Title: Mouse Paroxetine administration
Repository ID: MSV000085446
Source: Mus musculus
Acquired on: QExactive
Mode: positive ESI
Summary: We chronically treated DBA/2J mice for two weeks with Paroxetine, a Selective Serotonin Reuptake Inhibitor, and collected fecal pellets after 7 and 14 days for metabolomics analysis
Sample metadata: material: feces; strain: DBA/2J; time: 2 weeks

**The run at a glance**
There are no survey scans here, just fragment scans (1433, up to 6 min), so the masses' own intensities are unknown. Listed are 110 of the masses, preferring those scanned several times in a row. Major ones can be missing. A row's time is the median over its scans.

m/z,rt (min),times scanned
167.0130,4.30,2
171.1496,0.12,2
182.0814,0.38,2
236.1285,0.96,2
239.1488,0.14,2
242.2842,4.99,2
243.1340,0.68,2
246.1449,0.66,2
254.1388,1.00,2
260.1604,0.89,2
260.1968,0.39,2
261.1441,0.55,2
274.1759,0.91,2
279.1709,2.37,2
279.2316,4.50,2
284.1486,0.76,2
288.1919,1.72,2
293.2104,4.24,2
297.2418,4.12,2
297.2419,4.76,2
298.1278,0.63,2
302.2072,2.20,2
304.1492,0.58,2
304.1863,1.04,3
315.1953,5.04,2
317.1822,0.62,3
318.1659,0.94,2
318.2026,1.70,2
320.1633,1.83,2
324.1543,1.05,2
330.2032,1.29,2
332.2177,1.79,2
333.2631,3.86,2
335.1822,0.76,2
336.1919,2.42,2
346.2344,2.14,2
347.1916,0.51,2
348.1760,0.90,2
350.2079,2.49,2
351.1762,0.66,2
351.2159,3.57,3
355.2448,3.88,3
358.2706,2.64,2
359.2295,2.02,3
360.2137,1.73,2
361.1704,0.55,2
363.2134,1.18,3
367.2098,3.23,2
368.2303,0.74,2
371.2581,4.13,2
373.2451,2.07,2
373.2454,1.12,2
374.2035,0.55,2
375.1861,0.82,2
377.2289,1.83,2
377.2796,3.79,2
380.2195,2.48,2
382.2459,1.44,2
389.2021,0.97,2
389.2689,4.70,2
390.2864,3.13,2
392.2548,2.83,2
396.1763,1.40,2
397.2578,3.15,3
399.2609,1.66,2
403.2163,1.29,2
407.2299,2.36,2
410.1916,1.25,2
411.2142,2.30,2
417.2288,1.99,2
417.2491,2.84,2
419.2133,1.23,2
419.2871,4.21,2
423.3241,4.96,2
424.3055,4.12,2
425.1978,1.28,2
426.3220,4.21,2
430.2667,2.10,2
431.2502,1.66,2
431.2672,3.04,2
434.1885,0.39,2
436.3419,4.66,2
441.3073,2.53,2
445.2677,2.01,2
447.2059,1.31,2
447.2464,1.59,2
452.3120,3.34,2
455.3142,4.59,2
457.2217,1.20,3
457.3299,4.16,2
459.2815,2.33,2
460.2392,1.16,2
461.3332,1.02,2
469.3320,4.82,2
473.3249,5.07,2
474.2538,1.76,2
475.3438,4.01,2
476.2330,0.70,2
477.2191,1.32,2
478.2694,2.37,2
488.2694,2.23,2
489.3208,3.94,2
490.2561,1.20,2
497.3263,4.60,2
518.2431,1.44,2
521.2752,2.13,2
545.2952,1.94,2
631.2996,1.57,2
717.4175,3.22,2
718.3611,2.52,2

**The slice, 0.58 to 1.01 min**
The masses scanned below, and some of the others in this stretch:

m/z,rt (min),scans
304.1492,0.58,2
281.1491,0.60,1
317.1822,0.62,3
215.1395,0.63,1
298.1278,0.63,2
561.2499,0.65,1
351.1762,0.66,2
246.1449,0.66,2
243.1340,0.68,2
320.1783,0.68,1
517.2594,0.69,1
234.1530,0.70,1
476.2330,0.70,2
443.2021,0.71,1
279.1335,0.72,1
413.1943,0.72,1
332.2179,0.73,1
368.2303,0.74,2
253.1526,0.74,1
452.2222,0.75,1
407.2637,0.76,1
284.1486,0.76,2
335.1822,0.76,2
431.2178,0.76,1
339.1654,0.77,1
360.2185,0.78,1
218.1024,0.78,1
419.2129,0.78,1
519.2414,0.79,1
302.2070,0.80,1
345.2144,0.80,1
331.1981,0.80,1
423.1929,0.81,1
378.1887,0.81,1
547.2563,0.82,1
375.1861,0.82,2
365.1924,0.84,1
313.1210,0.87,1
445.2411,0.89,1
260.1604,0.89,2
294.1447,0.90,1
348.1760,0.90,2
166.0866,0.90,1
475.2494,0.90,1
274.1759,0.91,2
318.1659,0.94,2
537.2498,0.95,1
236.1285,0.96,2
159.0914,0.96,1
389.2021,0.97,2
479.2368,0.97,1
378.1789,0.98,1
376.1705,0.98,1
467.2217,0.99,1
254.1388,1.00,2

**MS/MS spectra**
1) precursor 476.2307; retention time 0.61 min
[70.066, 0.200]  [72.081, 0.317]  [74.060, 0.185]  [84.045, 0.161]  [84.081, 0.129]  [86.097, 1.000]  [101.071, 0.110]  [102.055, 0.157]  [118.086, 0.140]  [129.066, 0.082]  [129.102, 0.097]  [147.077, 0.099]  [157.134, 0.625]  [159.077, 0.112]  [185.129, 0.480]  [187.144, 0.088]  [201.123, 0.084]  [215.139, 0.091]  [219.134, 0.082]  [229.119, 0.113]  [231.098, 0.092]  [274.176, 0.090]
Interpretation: Low-mass fragments fit 129.066 C5H9N2O2+, 118.086 C5H12NO2+, 102.055 C4H8NO2+, 101.071 C4H9N2O+, 86.097 C5H12N+, 84.081 C5H10N+, 84.045 C4H6NO+, 74.060 C3H8NO+, 72.081 C4H10N+, 70.066 C4H8N+. Commonly read as 86.097 (leucine or isoleucine immonium), 84.045 (glutamate or glutamine fragment), 70.066 (proline immonium), though other structures fit.

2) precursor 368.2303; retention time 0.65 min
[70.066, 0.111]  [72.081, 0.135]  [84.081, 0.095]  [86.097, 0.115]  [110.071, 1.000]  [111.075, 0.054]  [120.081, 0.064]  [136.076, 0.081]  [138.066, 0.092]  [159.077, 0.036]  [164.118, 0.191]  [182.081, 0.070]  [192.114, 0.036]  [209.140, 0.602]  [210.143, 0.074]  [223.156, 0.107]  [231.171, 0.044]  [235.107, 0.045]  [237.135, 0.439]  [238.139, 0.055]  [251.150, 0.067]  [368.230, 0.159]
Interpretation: Ion C17H30N5O4+, likely [M+H]+ of C17H29N5O4; structure open. Estimated probability 1.00.
Annotated peaks:
70.066 = C4H8N+
72.081 = C4H10N+
84.081 = C5H10N+
86.097 = C5H12N+
110.071 = C5H8N3+
136.076 = C8H10NO+
138.066 = C6H8N3O+
164.118 = C9H14N3+
182.081 = C9H12NO3+
209.140 = C10H17N4O+
223.156 = C11H19N4O+
231.171 = C11H23N2O3+
237.135 = C11H17N4O2+
251.150 = C12H19N4O2+
368.230 = C17H30N5O4+ precursor
Chance of each structure for C17H29N5O4 [M+H]+:
17% CCC(C)C(NC(=O)C(NC(=O)C(N)Cc1cnc[nH]1)C(C)C)C(=O)O
6% CC(C)CC(NC(=O)C(NC(=O)C(N)Cc1cnc[nH]1)C(C)C)C(=O)O
77% other

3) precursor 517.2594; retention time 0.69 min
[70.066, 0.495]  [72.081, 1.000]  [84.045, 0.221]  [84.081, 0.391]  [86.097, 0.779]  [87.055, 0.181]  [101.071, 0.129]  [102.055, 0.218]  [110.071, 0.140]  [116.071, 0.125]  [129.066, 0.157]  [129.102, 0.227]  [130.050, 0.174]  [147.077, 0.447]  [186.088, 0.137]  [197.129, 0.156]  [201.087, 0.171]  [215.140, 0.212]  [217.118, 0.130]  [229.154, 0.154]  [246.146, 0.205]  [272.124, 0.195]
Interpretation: Low-mass fragments fit 130.050 C5H8NO3+, 116.071 C5H10NO2+, 102.055 C4H8NO2+, 101.071 C4H9N2O+, 87.055 C3H7N2O+, 86.097 C5H12N+, 84.081 C5H10N+, 84.045 C4H6NO+, 72.081 C4H10N+, 70.066 C4H8N+. Commonly read as 86.097 (leucine or isoleucine immonium), 84.081 (lysine or pipecolate immonium), 84.045 (glutamate or glutamine fragment), though other structures fit.

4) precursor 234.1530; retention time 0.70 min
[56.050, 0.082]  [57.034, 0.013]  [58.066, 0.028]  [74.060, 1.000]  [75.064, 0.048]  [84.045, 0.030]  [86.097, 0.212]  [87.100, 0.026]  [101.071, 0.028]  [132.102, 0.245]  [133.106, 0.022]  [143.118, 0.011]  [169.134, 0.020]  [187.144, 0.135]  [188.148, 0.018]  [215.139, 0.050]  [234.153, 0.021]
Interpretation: Tentatively Ile-Thr, CCC(C)C(N)C(=O)NC(C(=O)O)C(C)O or a related isomer (C10H20N2O4, [M+H]+). What was isolated is the M+1 isotope of that ion. Estimated probability 0.50.

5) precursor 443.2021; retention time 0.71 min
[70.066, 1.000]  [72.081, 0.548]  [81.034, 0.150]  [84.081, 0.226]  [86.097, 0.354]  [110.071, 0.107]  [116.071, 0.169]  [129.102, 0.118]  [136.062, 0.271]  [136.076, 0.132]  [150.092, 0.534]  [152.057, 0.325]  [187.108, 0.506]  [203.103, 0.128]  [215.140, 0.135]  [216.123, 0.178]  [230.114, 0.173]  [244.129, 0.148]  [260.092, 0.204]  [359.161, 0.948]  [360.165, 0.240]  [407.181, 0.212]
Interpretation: Losses from the precursor: 2 H2O to 407.181. Low-mass fragments fit 116.071 C5H10NO2+, 86.097 C5H12N+, 84.081 C5H10N+, 72.081 C4H10N+, 70.066 C4H8N+. Commonly read as 86.097 (leucine or isoleucine immonium), 84.081 (lysine or pipecolate immonium), 70.066 (proline immonium), though other structures fit.

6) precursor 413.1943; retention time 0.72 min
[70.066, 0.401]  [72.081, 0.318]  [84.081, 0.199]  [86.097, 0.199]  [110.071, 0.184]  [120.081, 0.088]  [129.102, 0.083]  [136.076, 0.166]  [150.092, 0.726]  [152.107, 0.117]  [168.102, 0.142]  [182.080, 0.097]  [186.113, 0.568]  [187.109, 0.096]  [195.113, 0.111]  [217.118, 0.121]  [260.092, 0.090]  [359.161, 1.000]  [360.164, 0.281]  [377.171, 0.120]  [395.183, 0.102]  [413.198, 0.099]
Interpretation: Formula candidates: C19H29N2O8+ 0.12. Losses from the precursor: H2O to 395.183. Low-mass fragments fit 86.097 C5H12N+, 84.081 C5H10N+, 72.081 C4H10N+, 70.066 C4H8N+. Commonly read as 86.097 (leucine or isoleucine immonium), 84.081 (lysine or pipecolate immonium), 70.066 (proline immonium), though other structures fit.

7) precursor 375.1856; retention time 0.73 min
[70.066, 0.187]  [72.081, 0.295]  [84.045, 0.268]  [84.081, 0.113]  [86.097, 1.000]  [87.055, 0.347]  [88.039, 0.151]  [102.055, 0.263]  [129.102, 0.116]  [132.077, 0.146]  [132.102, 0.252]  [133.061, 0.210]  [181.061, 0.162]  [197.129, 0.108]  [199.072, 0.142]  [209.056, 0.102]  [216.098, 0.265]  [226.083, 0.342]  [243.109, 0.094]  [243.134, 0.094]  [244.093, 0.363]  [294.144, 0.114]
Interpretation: Ion formula probably C15H27N4O7+. A better scan would help confirm this. Estimated probability 0.65.
Annotated peaks:
70.066 = C4H8N+
72.081 = C4H10N+
84.045 = C4H6NO+
84.081 = C5H10N+
86.097 = C5H12N+
87.055 = C3H7N2O+
88.039 = C3H6NO2+
102.055 = C4H8NO2+
132.077 = C4H10N3O2+
132.102 = C6H14NO2+
133.061 = C4H9N2O3+
181.061 = C8H9N2O3+
197.129 = C10H17N2O2+
199.072 = C8H11N2O4+
216.098 = C8H14N3O4+
226.083 = C9H12N3O4+
243.109 = C9H15N4O4+
243.134 = C11H19N2O4+
244.093 = C9H14N3O5+
294.144 = C14H20N3O4+

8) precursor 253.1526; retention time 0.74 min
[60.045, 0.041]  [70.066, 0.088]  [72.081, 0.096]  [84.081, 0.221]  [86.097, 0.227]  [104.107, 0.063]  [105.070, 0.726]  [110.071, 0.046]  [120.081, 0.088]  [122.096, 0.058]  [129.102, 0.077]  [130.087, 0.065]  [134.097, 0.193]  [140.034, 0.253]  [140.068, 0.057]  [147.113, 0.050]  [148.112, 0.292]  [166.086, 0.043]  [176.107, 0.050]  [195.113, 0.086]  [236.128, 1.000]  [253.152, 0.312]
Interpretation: Ion C11H22N2NaO3+, likely [M+Na]+ of C11H22N2O3; structure open. Estimated probability 0.86. Likely class: Carboxylic acids and derivatives. A better scan would help confirm this.
Annotated peaks:
60.045 = C2H6NO+
70.066 = C4H8N+
72.081 = C4H10N+
84.081 = C5H10N+
86.097 = C5H12N+
104.107 = C5H14NO+
105.070 = C8H9+
122.096 = C8H12N+
130.087 = C6H12NO2+
134.097 = C9H12N+
140.068 = C5H11NNaO2+
147.113 = C6H15N2O2+
148.112 = C10H14N+
166.086 = C9H12NO2+
176.107 = C11H14NO+
253.152 = C11H22N2NaO3+ precursor

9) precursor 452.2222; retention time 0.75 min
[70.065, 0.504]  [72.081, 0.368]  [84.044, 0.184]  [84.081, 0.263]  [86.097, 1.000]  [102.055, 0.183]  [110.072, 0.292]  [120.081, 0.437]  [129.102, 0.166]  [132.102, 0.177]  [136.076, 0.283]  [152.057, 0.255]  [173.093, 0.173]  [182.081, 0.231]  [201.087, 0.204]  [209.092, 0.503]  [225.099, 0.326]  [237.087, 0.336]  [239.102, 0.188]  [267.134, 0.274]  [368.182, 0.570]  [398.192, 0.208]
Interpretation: Formula candidates: C22H34N3O5S+ 0.11. Losses from the precursor: 3 H2O to 398.192. Low-mass fragments fit 102.055 C4H8NO2+, 86.097 C5H12N+, 84.081 C5H10N+, 84.044 C4H6NO+, 72.081 C4H10N+, 70.065 C4H8N+. Commonly read as 86.097 (leucine or isoleucine immonium), 84.081 (lysine or pipecolate immonium), 84.044 (glutamate or glutamine fragment), though other structures fit.

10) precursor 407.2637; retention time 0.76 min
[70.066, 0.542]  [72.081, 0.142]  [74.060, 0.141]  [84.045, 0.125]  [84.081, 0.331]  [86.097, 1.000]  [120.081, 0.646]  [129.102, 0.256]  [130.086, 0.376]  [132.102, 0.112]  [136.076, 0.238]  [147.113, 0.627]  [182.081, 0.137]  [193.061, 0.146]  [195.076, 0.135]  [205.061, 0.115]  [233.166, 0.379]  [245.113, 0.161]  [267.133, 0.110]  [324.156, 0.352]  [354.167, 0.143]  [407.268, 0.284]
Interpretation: Ion C21H35N4O4+, likely [M+H]+ of C21H34N4O4; structure open. Estimated probability 0.95.
Annotated peaks:
70.066 = C4H8N+
72.081 = C4H10N+
74.060 = C3H8NO+
84.045 = C4H6NO+
84.081 = C5H10N+
86.097 = C5H12N+
130.086 = C6H12NO2+
132.102 = C6H14NO2+
136.076 = C8H10NO+
147.113 = C6H15N2O2+
182.081 = C9H12NO3+
193.061 = C9H9N2O3+
195.076 = C9H11N2O3+
205.061 = C10H9N2O3+
233.166 = C14H21N2O+
267.133 = C13H19N2O4+
407.268 = C21H35N4O4+ precursor
Chance of each structure for C21H34N4O4 [M+H]+:
19% phenylalanylleucyllysine, CC(C)CC(NC(=O)C(N)Cc1ccccc1)C(=O)NC(CCCCN)C(=O)O
13% FIK, CCC(C)C(NC(=O)C(N)Cc1ccccc1)C(=O)NC(CCCCN)C(=O)O
3% leucylphenylalanyllysine, CC(C)CC(N)C(=O)NC(Cc1ccccc1)C(=O)NC(CCCCN)C(=O)O
65% other

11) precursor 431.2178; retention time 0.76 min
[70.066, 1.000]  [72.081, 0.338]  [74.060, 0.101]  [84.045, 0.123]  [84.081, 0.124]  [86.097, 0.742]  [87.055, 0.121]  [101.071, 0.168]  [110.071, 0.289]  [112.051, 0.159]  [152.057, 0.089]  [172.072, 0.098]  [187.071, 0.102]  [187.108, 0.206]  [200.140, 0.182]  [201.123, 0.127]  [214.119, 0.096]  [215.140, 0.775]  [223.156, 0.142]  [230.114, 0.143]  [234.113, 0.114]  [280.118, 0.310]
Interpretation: Low-mass fragments fit 101.071 C4H9N2O+, 87.055 C3H7N2O+, 86.097 C5H12N+, 84.081 C5H10N+, 84.045 C4H6NO+, 74.060 C3H8NO+, 72.081 C4H10N+, 70.066 C4H8N+. Commonly read as 86.097 (leucine or isoleucine immonium), 70.066 (proline immonium), though other structures fit.

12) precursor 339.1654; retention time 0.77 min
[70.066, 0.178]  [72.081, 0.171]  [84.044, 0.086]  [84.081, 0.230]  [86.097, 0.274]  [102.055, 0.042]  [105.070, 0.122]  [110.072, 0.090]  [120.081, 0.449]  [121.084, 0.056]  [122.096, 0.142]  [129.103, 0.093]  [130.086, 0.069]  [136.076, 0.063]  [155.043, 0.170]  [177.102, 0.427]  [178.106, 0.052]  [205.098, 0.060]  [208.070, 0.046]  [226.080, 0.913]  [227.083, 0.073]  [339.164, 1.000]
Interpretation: Ion C13H24N4NaO5+, likely [M+Na]+ of C13H24N4O5; structure open. Estimated probability 0.74.
Annotated peaks:
70.066 = C4H8N+
72.081 = C4H10N+
84.044 = C4H6NO+
84.081 = C5H10N+
86.097 = C5H12N+
102.055 = C4H8NO2+
105.070 = C8H9+
110.072 = C5H8N3+
122.096 = C8H12N+
130.086 = C6H12NO2+
136.076 = C8H10NO+
155.043 = C4H8N2NaO3+
177.102 = C10H13N2O+
205.098 = C11H13N2O2+
208.070 = C7H11N3NaO3+
226.080 = C7H13N3NaO4+
339.164 = C13H24N4NaO5+ precursor

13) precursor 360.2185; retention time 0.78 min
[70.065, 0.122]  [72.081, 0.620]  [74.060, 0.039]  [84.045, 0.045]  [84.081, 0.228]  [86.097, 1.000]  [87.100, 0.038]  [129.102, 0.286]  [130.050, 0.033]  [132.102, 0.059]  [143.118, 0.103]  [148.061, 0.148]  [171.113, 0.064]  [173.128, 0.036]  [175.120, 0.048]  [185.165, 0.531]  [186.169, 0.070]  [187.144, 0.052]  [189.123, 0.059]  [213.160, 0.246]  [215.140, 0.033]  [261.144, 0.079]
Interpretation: Ion formula probably C21H30NO4+. The call may need more than this one scan. Estimated probability 0.56.
Annotated peaks:
70.065 = C4H8N+
72.081 = C4H10N+
84.045 = C4H6NO+
84.081 = C5H10N+
86.097 = C5H12N+
132.102 = C6H14NO2+
148.061 = C5H10NO4+

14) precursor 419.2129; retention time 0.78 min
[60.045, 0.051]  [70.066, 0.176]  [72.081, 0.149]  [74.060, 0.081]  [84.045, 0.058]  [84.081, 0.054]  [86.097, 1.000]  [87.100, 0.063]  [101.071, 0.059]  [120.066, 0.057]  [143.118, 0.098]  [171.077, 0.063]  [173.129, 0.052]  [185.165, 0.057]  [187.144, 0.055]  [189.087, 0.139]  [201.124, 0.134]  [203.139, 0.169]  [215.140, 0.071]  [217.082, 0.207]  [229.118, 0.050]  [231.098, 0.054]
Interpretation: Ion formula probably C17H31N4O8+. Estimated probability 0.78.
Annotated peaks:
60.045 = C2H6NO+
70.066 = C4H8N+
72.081 = C4H10N+
74.060 = C3H8NO+
84.045 = C4H6NO+
84.081 = C5H10N+
86.097 = C5H12N+
101.071 = C4H9N2O+
143.118 = C7H15N2O+
171.077 = C7H11N2O3+
173.129 = C8H17N2O2+
185.165 = C10H21N2O+
187.144 = C9H19N2O2+
189.087 = C7H13N2O4+
201.124 = C9H17N2O3+
203.139 = C9H19N2O3+
215.140 = C10H19N2O3+
217.082 = C8H13N2O5+
229.118 = C10H17N2O4+
231.098 = C9H15N2O5+

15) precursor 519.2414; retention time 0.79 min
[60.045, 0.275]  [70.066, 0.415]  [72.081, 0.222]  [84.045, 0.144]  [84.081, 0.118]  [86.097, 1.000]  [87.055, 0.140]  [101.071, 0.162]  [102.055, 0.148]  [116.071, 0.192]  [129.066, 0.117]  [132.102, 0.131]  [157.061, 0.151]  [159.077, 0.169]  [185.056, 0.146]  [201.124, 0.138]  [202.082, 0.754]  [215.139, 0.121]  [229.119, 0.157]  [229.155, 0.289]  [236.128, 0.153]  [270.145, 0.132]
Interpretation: Ion formula probably C20H35N6O10+. The call may need more than this one scan. Estimated probability 0.54.
Annotated peaks:
60.045 = C2H6NO+
70.066 = C4H8N+
72.081 = C4H10N+
84.045 = C4H6NO+
84.081 = C5H10N+
86.097 = C5H12N+
87.055 = C3H7N2O+
101.071 = C4H9N2O+
102.055 = C4H8NO2+
116.071 = C5H10NO2+
129.066 = C5H9N2O2+
132.102 = C6H14NO2+
157.061 = C6H9N2O3+
159.077 = C6H11N2O3+
185.056 = C7H9N2O4+
201.124 = C9H17N2O3+
202.082 = C7H12N3O4+
215.139 = C10H19N2O3+
229.155 = C11H21N2O3+
236.128 = C13H18NO3+
270.145 = C12H20N3O4+

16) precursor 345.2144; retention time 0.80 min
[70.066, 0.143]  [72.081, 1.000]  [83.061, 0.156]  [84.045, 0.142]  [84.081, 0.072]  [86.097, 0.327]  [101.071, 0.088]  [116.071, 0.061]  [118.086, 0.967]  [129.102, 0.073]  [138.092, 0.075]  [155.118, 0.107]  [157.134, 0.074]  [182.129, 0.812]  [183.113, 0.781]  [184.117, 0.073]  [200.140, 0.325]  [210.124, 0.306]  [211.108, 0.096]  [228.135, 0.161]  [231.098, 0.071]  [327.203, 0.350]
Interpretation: Tentatively Gln-Val-Val, CC(C)C(NC(=O)C(NC(=O)C(N)CCC(N)=O)C(C)C)C(=O)O or a related isomer (C15H28N4O5, [M+H]+). Estimated probability 0.51.
Annotated peaks:
70.066 = C4H8N+
72.081 = C4H10N+
83.061 = C4H7N2+
84.045 = C4H6NO+
84.081 = C5H10N+
86.097 = C5H12N+
101.071 = C4H9N2O+
116.071 = C5H10NO2+
118.086 = C5H12NO2+
138.092 = C8H12NO+
155.118 = C8H15N2O+
157.134 = C8H17N2O+
182.129 = C9H16N3O+
183.113 = C9H15N2O2+
200.140 = C9H18N3O2+
210.124 = C10H16N3O2+
211.108 = C10H15N2O3+
228.135 = C10H18N3O3+
231.098 = C9H15N2O5+
327.203 = C15H27N4O4+ loss of H2O
Chance of each structure for C15H28N4O5 [M+H]+:
39% Gln-Val-Val, CC(C)C(NC(=O)C(NC(=O)C(N)CCC(N)=O)C(C)C)C(=O)O
61% other

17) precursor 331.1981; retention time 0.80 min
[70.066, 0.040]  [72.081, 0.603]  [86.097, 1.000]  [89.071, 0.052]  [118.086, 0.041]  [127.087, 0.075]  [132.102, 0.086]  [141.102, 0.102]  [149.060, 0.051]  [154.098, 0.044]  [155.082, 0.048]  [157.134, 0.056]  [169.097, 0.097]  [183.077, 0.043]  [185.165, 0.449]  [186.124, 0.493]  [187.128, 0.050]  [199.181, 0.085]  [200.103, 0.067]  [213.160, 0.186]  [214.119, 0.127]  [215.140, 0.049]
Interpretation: Tentatively Asn-Val-Val, CC(C)C(NC(=O)C(NC(=O)C(N)CC(N)=O)C(C)C)C(=O)O or a related isomer (C14H26N4O5, [M+H]+). Estimated probability 0.52.
Annotated peaks:
70.066 = C4H8N+
72.081 = C4H10N+
86.097 = C5H12N+
89.071 = C3H9N2O+
118.086 = C5H12NO2+
127.087 = C6H11N2O+
132.102 = C6H14NO2+
141.102 = C7H13N2O+
149.060 = C9H9O2+
154.098 = C7H12N3O+
155.082 = C7H11N2O2+
157.134 = C8H17N2O+
169.097 = C8H13N2O2+
183.077 = C8H11N2O3+
185.165 = C10H21N2O+
186.124 = C8H16N3O2+
199.181 = C11H23N2O+
200.103 = C8H14N3O3+
213.160 = C11H21N2O2+
214.119 = C9H16N3O3+
215.140 = C10H19N2O3+
Chance of each structure for C14H26N4O5 [M+H]+:
37% Asn-Val-Val, CC(C)C(NC(=O)C(NC(=O)C(N)CC(N)=O)C(C)C)C(=O)O
63% other

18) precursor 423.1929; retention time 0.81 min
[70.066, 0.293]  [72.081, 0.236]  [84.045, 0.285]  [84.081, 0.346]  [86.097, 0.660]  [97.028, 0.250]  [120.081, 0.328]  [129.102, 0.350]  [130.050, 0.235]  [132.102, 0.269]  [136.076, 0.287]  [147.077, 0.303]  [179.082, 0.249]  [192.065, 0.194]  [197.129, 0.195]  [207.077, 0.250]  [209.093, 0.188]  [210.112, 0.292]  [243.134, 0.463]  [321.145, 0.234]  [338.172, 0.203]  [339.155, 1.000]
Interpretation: Low-mass fragments fit 147.077 C5H11N2O3+, 130.050 C5H8NO3+, 86.097 C5H12N+, 84.081 C5H10N+, 84.045 C4H6NO+, 72.081 C4H10N+, 70.066 C4H8N+. Commonly read as 86.097 (leucine or isoleucine immonium), 84.081 (lysine or pipecolate immonium), 84.045 (glutamate or glutamine fragment), though other structures fit.

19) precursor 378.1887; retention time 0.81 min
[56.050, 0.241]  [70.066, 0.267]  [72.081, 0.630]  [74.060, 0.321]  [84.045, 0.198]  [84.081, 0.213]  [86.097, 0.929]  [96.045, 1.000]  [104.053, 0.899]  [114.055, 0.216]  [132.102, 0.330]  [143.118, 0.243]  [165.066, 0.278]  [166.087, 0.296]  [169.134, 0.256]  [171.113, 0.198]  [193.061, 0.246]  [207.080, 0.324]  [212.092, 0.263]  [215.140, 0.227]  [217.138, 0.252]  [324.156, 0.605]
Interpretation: Losses from the precursor: 3 H2O to 324.156. Low-mass fragments fit 114.055 C5H8NO2+, 86.097 C5H12N+, 84.081 C5H10N+, 84.045 C4H6NO+, 74.060 C3H8NO+, 72.081 C4H10N+, 70.066 C4H8N+, 56.050 C3H6N+. Commonly read as 86.097 (leucine or isoleucine immonium), 84.081 (lysine or pipecolate immonium), 84.045 (glutamate or glutamine fragment), though other structures fit.

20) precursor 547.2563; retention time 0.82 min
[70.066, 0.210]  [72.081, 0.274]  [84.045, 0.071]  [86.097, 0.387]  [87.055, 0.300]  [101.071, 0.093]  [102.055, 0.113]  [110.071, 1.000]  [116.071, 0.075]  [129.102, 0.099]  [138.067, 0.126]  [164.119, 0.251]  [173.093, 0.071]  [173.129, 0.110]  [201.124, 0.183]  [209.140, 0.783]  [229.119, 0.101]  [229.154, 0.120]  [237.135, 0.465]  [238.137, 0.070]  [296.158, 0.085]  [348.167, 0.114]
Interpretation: Low-mass fragments fit 116.071 C5H10NO2+, 102.055 C4H8NO2+, 101.071 C4H9N2O+, 87.055 C3H7N2O+, 86.097 C5H12N+, 84.045 C4H6NO+, 72.081 C4H10N+, 70.066 C4H8N+. Commonly read as 86.097 (leucine or isoleucine immonium), 70.066 (proline immonium), though other structures fit.

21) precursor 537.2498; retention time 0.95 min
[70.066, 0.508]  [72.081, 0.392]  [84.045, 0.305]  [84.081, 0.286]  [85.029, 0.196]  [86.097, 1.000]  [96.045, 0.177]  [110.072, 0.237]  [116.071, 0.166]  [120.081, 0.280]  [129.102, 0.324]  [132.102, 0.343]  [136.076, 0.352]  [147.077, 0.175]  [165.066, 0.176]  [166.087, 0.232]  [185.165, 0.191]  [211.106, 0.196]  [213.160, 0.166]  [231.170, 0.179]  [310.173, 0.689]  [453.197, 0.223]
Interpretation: Low-mass fragments fit 147.077 C5H11N2O3+, 116.071 C5H10NO2+, 86.097 C5H12N+, 85.029 C4H5O2+, 84.081 C5H10N+, 84.045 C4H6NO+, 72.081 C4H10N+, 70.066 C4H8N+. Commonly read as 86.097 (leucine or isoleucine immonium), 84.081 (lysine or pipecolate immonium), 84.045 (glutamate or glutamine fragment), though other structures fit.

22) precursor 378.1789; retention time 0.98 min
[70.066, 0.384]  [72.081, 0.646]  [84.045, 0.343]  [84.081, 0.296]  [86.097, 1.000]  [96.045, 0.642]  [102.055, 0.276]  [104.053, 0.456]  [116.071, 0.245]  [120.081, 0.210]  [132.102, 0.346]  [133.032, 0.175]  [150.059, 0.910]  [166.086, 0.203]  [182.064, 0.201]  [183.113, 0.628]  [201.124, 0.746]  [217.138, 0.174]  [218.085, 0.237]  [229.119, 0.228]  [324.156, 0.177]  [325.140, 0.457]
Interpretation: Low-mass fragments fit 116.071 C5H10NO2+, 102.055 C4H8NO2+, 86.097 C5H12N+, 84.081 C5H10N+, 84.045 C4H6NO+, 72.081 C4H10N+, 70.066 C4H8N+. Commonly read as 86.097 (leucine or isoleucine immonium), 84.081 (lysine or pipecolate immonium), 84.045 (glutamate or glutamine fragment), though other structures fit.

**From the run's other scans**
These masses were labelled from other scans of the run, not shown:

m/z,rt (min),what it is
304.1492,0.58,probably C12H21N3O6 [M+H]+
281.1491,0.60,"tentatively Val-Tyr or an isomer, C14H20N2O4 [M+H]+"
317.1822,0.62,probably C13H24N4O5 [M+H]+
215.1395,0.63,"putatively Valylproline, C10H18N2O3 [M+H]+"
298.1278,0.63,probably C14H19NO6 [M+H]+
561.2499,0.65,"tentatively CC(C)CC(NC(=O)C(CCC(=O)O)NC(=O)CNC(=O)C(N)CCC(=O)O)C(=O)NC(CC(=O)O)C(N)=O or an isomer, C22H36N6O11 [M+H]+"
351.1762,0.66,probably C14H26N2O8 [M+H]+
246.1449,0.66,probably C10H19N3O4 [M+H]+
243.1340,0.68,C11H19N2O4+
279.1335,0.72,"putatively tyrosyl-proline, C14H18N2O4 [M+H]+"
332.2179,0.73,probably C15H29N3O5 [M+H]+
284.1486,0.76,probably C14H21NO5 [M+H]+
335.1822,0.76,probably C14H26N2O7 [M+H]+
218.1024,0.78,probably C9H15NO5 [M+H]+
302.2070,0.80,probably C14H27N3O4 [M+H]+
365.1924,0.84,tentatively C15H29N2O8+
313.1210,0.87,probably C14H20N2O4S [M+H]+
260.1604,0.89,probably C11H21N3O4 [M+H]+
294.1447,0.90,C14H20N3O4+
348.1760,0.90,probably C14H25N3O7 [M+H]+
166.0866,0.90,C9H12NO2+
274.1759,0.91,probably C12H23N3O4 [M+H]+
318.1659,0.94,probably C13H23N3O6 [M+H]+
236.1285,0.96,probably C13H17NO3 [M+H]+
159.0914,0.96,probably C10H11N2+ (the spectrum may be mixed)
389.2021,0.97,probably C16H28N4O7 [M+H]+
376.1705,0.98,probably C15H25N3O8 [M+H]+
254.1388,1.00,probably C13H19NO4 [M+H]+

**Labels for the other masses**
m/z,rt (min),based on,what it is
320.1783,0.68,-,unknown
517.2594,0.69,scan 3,unknown
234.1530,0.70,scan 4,perhaps an isotope peak of C10H21N2O4+
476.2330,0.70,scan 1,unknown
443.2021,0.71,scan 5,unknown
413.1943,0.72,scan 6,unknown
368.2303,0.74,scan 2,probably C17H29N5O4 [M+H]+
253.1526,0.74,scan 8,probably C11H22N2O3 [M+Na]+
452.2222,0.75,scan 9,unknown
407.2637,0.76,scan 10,probably C21H34N4O4 [M+H]+
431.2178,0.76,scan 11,unknown
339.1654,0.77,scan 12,probably C13H24N4O5 [M+Na]+
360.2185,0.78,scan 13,tentatively C21H30NO4+
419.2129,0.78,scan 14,tentatively C17H31N4O8+
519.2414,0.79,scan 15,tentatively C20H35N6O10+
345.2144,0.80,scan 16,"tentatively Gln-Val-Val or an isomer, C15H28N4O5 [M+H]+"
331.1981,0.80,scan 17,"tentatively Asn-Val-Val or an isomer, C14H26N4O5 [M+H]+"
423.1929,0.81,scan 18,unknown
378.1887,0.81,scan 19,unknown
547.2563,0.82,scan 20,unknown
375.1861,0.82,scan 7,tentatively C15H27N4O7+
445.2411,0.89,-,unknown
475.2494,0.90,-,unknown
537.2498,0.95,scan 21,unknown
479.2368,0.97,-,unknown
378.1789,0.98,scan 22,unknown
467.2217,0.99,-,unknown